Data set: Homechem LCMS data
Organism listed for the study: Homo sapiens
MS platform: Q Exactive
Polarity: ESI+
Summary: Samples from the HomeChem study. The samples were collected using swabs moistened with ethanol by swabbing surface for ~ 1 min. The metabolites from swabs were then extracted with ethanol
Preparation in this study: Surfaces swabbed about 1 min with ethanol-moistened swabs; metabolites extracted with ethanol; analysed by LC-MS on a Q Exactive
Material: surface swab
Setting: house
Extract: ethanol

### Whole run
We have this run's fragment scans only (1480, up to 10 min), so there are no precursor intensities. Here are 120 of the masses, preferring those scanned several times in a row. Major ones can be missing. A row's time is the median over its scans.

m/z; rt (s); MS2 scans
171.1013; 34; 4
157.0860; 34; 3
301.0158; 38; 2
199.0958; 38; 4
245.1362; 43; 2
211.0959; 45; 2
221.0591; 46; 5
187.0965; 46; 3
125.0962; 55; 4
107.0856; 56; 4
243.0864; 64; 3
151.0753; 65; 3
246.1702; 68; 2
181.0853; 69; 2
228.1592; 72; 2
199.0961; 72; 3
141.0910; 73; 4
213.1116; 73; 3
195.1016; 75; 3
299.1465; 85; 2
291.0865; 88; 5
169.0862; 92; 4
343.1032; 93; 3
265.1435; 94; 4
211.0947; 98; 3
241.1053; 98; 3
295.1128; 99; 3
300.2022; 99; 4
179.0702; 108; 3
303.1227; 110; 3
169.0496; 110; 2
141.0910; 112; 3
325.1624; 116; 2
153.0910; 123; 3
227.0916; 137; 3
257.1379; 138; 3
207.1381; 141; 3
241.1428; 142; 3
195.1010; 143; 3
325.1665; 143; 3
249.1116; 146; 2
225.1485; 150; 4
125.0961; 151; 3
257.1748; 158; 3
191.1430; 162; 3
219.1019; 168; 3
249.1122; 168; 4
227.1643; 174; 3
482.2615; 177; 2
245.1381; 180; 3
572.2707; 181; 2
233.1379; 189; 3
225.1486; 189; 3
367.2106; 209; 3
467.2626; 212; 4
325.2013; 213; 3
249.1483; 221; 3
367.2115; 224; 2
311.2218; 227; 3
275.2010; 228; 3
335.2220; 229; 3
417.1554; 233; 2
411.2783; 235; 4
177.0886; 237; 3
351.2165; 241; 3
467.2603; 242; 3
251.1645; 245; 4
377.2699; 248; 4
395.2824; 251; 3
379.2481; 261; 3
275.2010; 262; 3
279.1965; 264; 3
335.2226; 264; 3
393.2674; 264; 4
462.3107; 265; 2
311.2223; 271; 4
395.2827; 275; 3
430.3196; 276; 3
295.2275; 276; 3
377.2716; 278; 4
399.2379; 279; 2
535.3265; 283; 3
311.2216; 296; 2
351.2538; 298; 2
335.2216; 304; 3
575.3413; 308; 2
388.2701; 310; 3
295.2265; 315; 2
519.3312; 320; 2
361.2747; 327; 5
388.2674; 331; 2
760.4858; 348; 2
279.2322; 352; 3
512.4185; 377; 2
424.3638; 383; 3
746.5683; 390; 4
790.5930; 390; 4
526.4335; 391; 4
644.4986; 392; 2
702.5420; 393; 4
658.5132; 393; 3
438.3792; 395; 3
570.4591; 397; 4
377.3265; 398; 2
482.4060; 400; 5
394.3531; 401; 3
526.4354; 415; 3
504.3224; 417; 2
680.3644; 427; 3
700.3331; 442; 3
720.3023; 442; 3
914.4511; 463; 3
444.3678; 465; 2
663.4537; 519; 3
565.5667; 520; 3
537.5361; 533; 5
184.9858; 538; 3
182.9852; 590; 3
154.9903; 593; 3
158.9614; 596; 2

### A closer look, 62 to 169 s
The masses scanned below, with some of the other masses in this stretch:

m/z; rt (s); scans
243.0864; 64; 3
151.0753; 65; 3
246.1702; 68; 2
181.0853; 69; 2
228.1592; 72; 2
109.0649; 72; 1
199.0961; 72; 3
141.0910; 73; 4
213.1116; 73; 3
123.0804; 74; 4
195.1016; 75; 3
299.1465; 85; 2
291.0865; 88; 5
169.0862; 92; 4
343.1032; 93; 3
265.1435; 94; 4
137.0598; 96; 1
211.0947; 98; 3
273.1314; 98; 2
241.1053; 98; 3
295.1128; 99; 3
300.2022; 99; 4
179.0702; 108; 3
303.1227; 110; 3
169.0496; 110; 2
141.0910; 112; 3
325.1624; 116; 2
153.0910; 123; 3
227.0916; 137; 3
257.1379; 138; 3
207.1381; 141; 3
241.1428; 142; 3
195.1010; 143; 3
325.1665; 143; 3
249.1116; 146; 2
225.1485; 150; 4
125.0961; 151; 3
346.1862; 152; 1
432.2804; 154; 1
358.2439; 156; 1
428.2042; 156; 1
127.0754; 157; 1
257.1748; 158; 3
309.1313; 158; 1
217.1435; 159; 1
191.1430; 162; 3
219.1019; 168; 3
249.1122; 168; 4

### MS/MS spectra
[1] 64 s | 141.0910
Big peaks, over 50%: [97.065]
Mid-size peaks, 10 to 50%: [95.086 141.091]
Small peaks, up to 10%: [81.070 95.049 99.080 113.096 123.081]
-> Composition C8H13O2+; not identified further.
Assigned peaks: 141.091: C8H13O2+ precursor; 123.081: C8H11O+ (H2O lost); 113.096: C7H13O+ (CO lost); 97.065: C6H9O+ (C2H4O lost); 95.086: C7H11+ (CH2O2 lost); 81.070: C6H9+ (C2H4O2 lost)

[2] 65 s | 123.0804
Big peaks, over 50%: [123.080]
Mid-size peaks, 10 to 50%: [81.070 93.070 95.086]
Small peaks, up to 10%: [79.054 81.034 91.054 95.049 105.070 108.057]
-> Composition C8H11O+; not identified further.
Assigned peaks: 123.080: C8H11O+ precursor; 105.070: C8H9+ (H2O lost); 95.086: C7H11+ (CO lost); 95.049: C6H7O+ (C2H4 lost); 93.070: C7H9+ (CH2O lost); 91.054: C7H7+ (CH4O lost); 81.070: C6H9+ (C2H2O lost); 81.034: C5H5O+ (C3H6 lost); 79.054: C6H7+ (C2H4O lost)

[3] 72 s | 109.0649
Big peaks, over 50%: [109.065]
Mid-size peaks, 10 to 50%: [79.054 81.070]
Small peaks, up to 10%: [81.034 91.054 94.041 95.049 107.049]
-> Composition C7H9O+; not identified further.
Assigned peaks: 109.065: C7H9O+ precursor; 91.054: C7H7+ (H2O lost); 81.070: C6H9+ (CO lost); 81.034: C5H5O+ (C2H4 lost); 79.054: C6H7+ (CH2O lost)

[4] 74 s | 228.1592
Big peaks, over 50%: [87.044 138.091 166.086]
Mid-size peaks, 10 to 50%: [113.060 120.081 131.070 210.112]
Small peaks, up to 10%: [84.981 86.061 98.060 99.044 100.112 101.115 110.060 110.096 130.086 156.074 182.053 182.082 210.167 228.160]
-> Composition C12H22NO3+; not identified further.
Assigned peaks: 228.160: C12H22NO3+ precursor; 166.086: C9H12NO2+; 138.091: C8H12NO+ (C4H10O2 lost); 131.070: C6H11O3+ (C6H11N lost); 120.081: C8H10N+; 113.060: C6H9O2+; 110.096: C7H12N+; 98.060: C5H8NO+; 87.044: C4H7O2+

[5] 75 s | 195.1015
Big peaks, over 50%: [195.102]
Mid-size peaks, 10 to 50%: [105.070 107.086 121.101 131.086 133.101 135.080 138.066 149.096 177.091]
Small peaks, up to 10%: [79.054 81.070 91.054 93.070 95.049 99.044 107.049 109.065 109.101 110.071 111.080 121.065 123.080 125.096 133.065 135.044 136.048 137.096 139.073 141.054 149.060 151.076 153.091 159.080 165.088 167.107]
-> Composition C11H15O3+; not identified further.
Assigned peaks: 195.102: C11H15O3+ precursor; 177.091: C11H13O2+ (H2O lost); 159.080: C11H11O+ (2 H2O lost); 153.091: C9H13O2+ (C2H2O lost); 151.076: C9H11O2+ (C2H4O lost); 149.096: C10H13O+ (CH2O2 lost); 137.096: C9H13O+ (C2H2O2 lost); 135.080: C9H11O+ (C2H4O2 lost); 135.044: C8H7O2+ (C3H8O lost); 133.101: C10H13+ (CH2O3 lost); 131.086: C10H11+ (CH2O2 + H2O lost); 121.065: C8H9O+ (C3H6O2 lost); 111.080: C7H11O+ (C4H4O2 lost); 109.101: C8H13+ (C3H2O3 lost); 109.065: C7H9O+ (C4H6O2 lost); 107.086: C8H11+ (C3H4O3 lost); 107.049: C7H7O+ (C4H8O2 lost); 105.070: C8H9+ (C3H6O3 lost); 93.070: C7H9+; 91.054: C7H7+; 79.054: C6H7+

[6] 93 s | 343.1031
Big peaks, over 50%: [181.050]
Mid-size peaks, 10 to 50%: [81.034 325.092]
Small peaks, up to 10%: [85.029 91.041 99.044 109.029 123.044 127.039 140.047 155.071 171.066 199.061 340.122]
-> [M+H-H2O]+ of C15H20O10; a weak lead is COc1cc(C(=O)OCC2OC(O)C(O)C(O)C2O)cc(OC)c1O or something close to it. Class: Tannins.
Assigned peaks: 325.092: C15H17O8+ (H2O lost); 181.050: C9H9O4+; 171.066: C8H11O4+; 155.071: C8H11O3+; 109.029: C6H5O2+; 85.029: C4H5O2+; 81.034: C5H5O+

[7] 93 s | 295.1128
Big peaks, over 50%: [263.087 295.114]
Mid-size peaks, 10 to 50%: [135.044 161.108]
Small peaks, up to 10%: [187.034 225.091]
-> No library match. Formula: undetermined. Losses from the precursor: CH4O to 263.087. By mass alone: 161.108 C10H13N2+.

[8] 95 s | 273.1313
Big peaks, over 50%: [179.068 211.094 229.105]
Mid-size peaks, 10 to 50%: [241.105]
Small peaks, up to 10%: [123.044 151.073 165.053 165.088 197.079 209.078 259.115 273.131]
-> Best ion formula, uncertain: C11H22NaO6+. Another ion of the same compound would help confirm this.
Assigned peaks: 273.131: C11H22NaO6+ precursor; 259.115: C10H20NaO6+ (CH2 lost); 241.105: C10H18NaO5+ (CH4O lost); 229.105: C9H18NaO5+ (C2H4O lost); 211.094: C9H16NaO4+ (C2H6O2 lost); 123.044: C7H7O2+

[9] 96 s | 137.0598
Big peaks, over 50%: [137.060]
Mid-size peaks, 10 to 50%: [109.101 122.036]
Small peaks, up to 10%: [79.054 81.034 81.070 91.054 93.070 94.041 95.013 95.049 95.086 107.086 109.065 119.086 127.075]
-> Likely formula C8H8O2 ([M+H]+, ion C8H9O2+).
Possible structures for C8H8O2 [M+H]+ (probability): Phenylacetic acid, O=C(O)Cc1ccccc1, p=8%; 4-Hydroxyphenylacetaldehyde, O=CCc1ccc(O)cc1, p=4%; other, p=88%
Assigned peaks: 137.060: C8H9O2+ precursor; 122.036: C7H6O2+•; 109.065: C7H9O+ (CO lost); 95.049: C6H7O+ (C2H2O lost); 95.013: C5H3O2+ (C3H6 lost); 94.041: C6H6O+•; 93.070: C7H9+ (CO2 lost); 91.054: C7H7+ (CH2O2 lost); 81.070: C6H9+ (C2O2 lost); 81.034: C5H5O+ (C3H4O lost); 79.054: C6H7+ (C2H2O2 lost)

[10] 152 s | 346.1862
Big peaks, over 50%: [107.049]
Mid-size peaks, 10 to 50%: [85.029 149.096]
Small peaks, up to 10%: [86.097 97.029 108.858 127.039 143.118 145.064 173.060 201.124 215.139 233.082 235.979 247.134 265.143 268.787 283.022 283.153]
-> [M+NH4]+ of C16H24O7; a weak lead is Rhododendrin, CC(CCc1ccc(O)cc1)OC1OC(CO)C(O)C(O)C1O or something close to it.
Assigned peaks: 283.153: C15H23O5+ (CH5NO2 lost); 265.143: C15H21O4+; 247.134: C15H19O3+; 173.060: C11H9O2+; 149.096: C10H13O+; 127.039: C6H7O3+; 107.049: C7H7O+; 97.029: C5H5O2+; 85.029: C4H5O2+

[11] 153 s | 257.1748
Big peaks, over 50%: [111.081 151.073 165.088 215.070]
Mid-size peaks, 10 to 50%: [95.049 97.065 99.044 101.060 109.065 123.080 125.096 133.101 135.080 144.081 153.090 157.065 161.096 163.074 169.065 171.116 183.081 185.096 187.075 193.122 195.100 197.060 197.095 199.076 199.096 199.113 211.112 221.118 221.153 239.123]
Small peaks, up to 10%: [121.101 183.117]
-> Composition C14H25O4+; not identified further. A better scan would help confirm this. Much of the strong signal is not assigned to this ion.

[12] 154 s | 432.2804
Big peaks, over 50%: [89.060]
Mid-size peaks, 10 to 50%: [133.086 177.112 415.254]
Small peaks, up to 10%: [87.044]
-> [M+NH4]+ of C18H38O10, probably Nonaethylene glycol, OCCOCCOCCOCCOCCOCCOCCOCCOCCO. Class: Organooxygen compounds.
Possible structures for C18H38O10 [M+NH4]+ (probability): Nonaethylene glycol, OCCOCCOCCOCCOCCOCCOCCOCCOCCO, p=88%; other, p=12%
Assigned peaks: 415.254: C18H39O10+ (NH3 lost); 177.112: C8H17O4+ from *CCOCCOCCOCCO; 133.086: C6H13O3+ from *CCOCCOCCO; 89.060: C4H9O2+ from *CCOCCO; 87.044: C4H7O2+

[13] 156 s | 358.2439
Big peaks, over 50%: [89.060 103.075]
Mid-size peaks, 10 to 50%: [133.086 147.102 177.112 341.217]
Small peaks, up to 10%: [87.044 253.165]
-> [M+NH4]+ of C15H32O8, probably COCCOCCOCCOCCOCCOCCOCCO. Class: Organooxygen compounds.
Possible structures for C15H32O8 [M+NH4]+ (probability): COCCOCCOCCOCCOCCOCCOCCO, p=76%; other, p=24%
Assigned peaks: 341.217: C15H33O8+ (NH3 lost); 177.112: C8H17O4+; 147.102: C7H15O3+ from *CCOCCOCCOC; 133.086: C6H13O3+; 103.075: C5H11O2+ from *CCOCCOC; 89.060: C4H9O2+

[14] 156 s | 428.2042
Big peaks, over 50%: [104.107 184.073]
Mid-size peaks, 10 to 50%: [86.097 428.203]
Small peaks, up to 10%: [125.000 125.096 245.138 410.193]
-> Probably LPC 9:1;O2, C17H34NO9P, as [M+H]+.
Assigned peaks: 428.203: C17H35NO9P+ precursor; 410.193: C17H33NO8P+ (H2O lost); 184.073: C5H15NO4P+; 125.000: C2H6O4P+; 104.107: C5H14NO+; 86.097: C5H12N+

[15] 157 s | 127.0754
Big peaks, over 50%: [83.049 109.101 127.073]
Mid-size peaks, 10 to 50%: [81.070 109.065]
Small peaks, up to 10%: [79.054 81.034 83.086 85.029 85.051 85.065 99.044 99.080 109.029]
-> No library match. Formula: undetermined. Losses from the precursor: H2O to 109.065, CH2O2 to 81.070. By mass alone: 109.065 C7H9O+, 99.080 C6H11O+, 99.044 C5H7O2+, 85.065 C5H9O+, 85.029 C4H5O2+, 83.049 C5H7O+, 81.070 C6H9+, 79.054 C6H7+.

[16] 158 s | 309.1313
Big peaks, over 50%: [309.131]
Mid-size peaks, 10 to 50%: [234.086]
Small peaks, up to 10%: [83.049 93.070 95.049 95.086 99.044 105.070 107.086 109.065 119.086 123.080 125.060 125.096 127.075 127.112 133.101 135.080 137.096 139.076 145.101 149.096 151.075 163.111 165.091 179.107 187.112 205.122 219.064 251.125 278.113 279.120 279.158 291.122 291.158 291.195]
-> [M+Na]+ of C14H22O6; best candidate, uncertain: COc1cc(CCCO)cc(OC)c1OC(CO)CO. Class: Benzene and substituted derivatives.
Possible structures for C14H22O6 [M+Na]+ (probability): COc1cc(CCCO)cc(OC)c1OC(CO)CO, p=52%; other, p=48%
Assigned peaks: 309.131: C14H22NaO6+ precursor; 279.120: C13H20NaO5+ (CH2O lost); 251.125: C12H20NaO4+ (C2H2O2 lost); 234.086: C11H15NaO4+•; 219.064: C10H12NaO4+ (C4H10O2 lost); 205.122: C13H17O2+; 139.076: C8H11O2+; 137.096: C9H13O+; 127.112: C8H15O+; 125.060: C7H9O2+; 123.080: C8H11O+; 109.065: C7H9O+; 99.044: C5H7O2+; 95.049: C6H7O+; 93.070: C7H9+

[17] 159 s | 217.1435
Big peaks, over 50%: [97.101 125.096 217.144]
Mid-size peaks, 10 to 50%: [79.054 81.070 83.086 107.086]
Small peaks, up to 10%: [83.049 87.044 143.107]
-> A weak lead: MG 8:0;O, C11H22O5, [M+H-H2O]+.
Assigned peaks: 217.144: C11H21O4+ precursor; 143.107: C8H15O2+ (C3H6O2 lost); 107.086: C8H11+; 97.101: C7H13+; 83.086: C6H11+; 83.049: C5H7O+; 81.070: C6H9+; 79.054: C6H7+

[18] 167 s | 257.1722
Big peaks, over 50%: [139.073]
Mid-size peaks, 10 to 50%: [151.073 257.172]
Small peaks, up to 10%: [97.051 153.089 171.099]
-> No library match. Formula: undetermined.

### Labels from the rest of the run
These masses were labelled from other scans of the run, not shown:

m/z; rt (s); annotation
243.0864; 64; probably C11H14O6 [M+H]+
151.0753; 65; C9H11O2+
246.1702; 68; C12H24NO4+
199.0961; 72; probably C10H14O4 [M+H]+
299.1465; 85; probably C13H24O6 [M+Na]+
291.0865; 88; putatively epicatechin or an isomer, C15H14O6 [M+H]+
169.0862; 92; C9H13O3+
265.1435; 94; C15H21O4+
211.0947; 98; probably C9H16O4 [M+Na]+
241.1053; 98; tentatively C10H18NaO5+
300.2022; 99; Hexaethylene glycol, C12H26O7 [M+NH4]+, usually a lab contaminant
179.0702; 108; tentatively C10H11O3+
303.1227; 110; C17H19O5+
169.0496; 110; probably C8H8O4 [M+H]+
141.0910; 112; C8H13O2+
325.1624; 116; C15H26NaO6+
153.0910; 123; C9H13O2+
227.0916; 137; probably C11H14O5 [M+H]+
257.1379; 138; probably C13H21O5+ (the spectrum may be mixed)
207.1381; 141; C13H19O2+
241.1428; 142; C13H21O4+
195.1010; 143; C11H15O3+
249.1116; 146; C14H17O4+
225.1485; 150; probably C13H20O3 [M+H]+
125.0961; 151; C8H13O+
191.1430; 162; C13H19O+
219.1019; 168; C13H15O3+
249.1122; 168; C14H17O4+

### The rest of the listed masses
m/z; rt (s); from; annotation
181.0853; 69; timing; probably [M+H-H2O]+ of the molecule that gives 199.0961 (C10H14O4)
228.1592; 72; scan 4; C12H22NO3+
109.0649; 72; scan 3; C7H9O+
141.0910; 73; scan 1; C8H13O2+
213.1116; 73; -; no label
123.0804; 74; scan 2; C8H11O+
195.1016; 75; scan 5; C11H15O3+
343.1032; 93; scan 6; tentatively COc1cc(C(=O)OCC2OC(O)C(O)C(O)C2O)cc(OC)c1O or an isomer, C15H20O10 [M+H-H2O]+
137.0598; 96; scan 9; probably C8H8O2 [M+H]+
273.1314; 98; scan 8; tentatively C11H22NaO6+
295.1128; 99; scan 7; no label
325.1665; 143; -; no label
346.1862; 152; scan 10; tentatively Rhododendrin or an isomer, C16H24O7 [M+NH4]+
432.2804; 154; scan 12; likely Nonaethylene glycol, C18H38O10 [M+NH4]+, usually a lab contaminant
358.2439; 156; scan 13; likely COCCOCCOCCOCCOCCOCCOCCO, C15H32O8 [M+NH4]+, usually a lab contaminant
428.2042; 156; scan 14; likely LPC 9:1;O2, C17H34NO9P [M+H]+
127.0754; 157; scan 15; no label
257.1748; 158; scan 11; probably C14H25O4+ (the spectrum may be mixed)
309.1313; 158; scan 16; tentatively COc1cc(CCCO)cc(OC)c1OC(CO)CO, C14H22O6 [M+Na]+
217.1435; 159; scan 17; tentatively MG 8:0;O, C11H22O5 [M+H-H2O]+

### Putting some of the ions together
- At 72 s, 2 masses probably come from one molecule, C10H14O4: 199.0961 [M+H]+ and 181.0853 [M+H-H2O]+.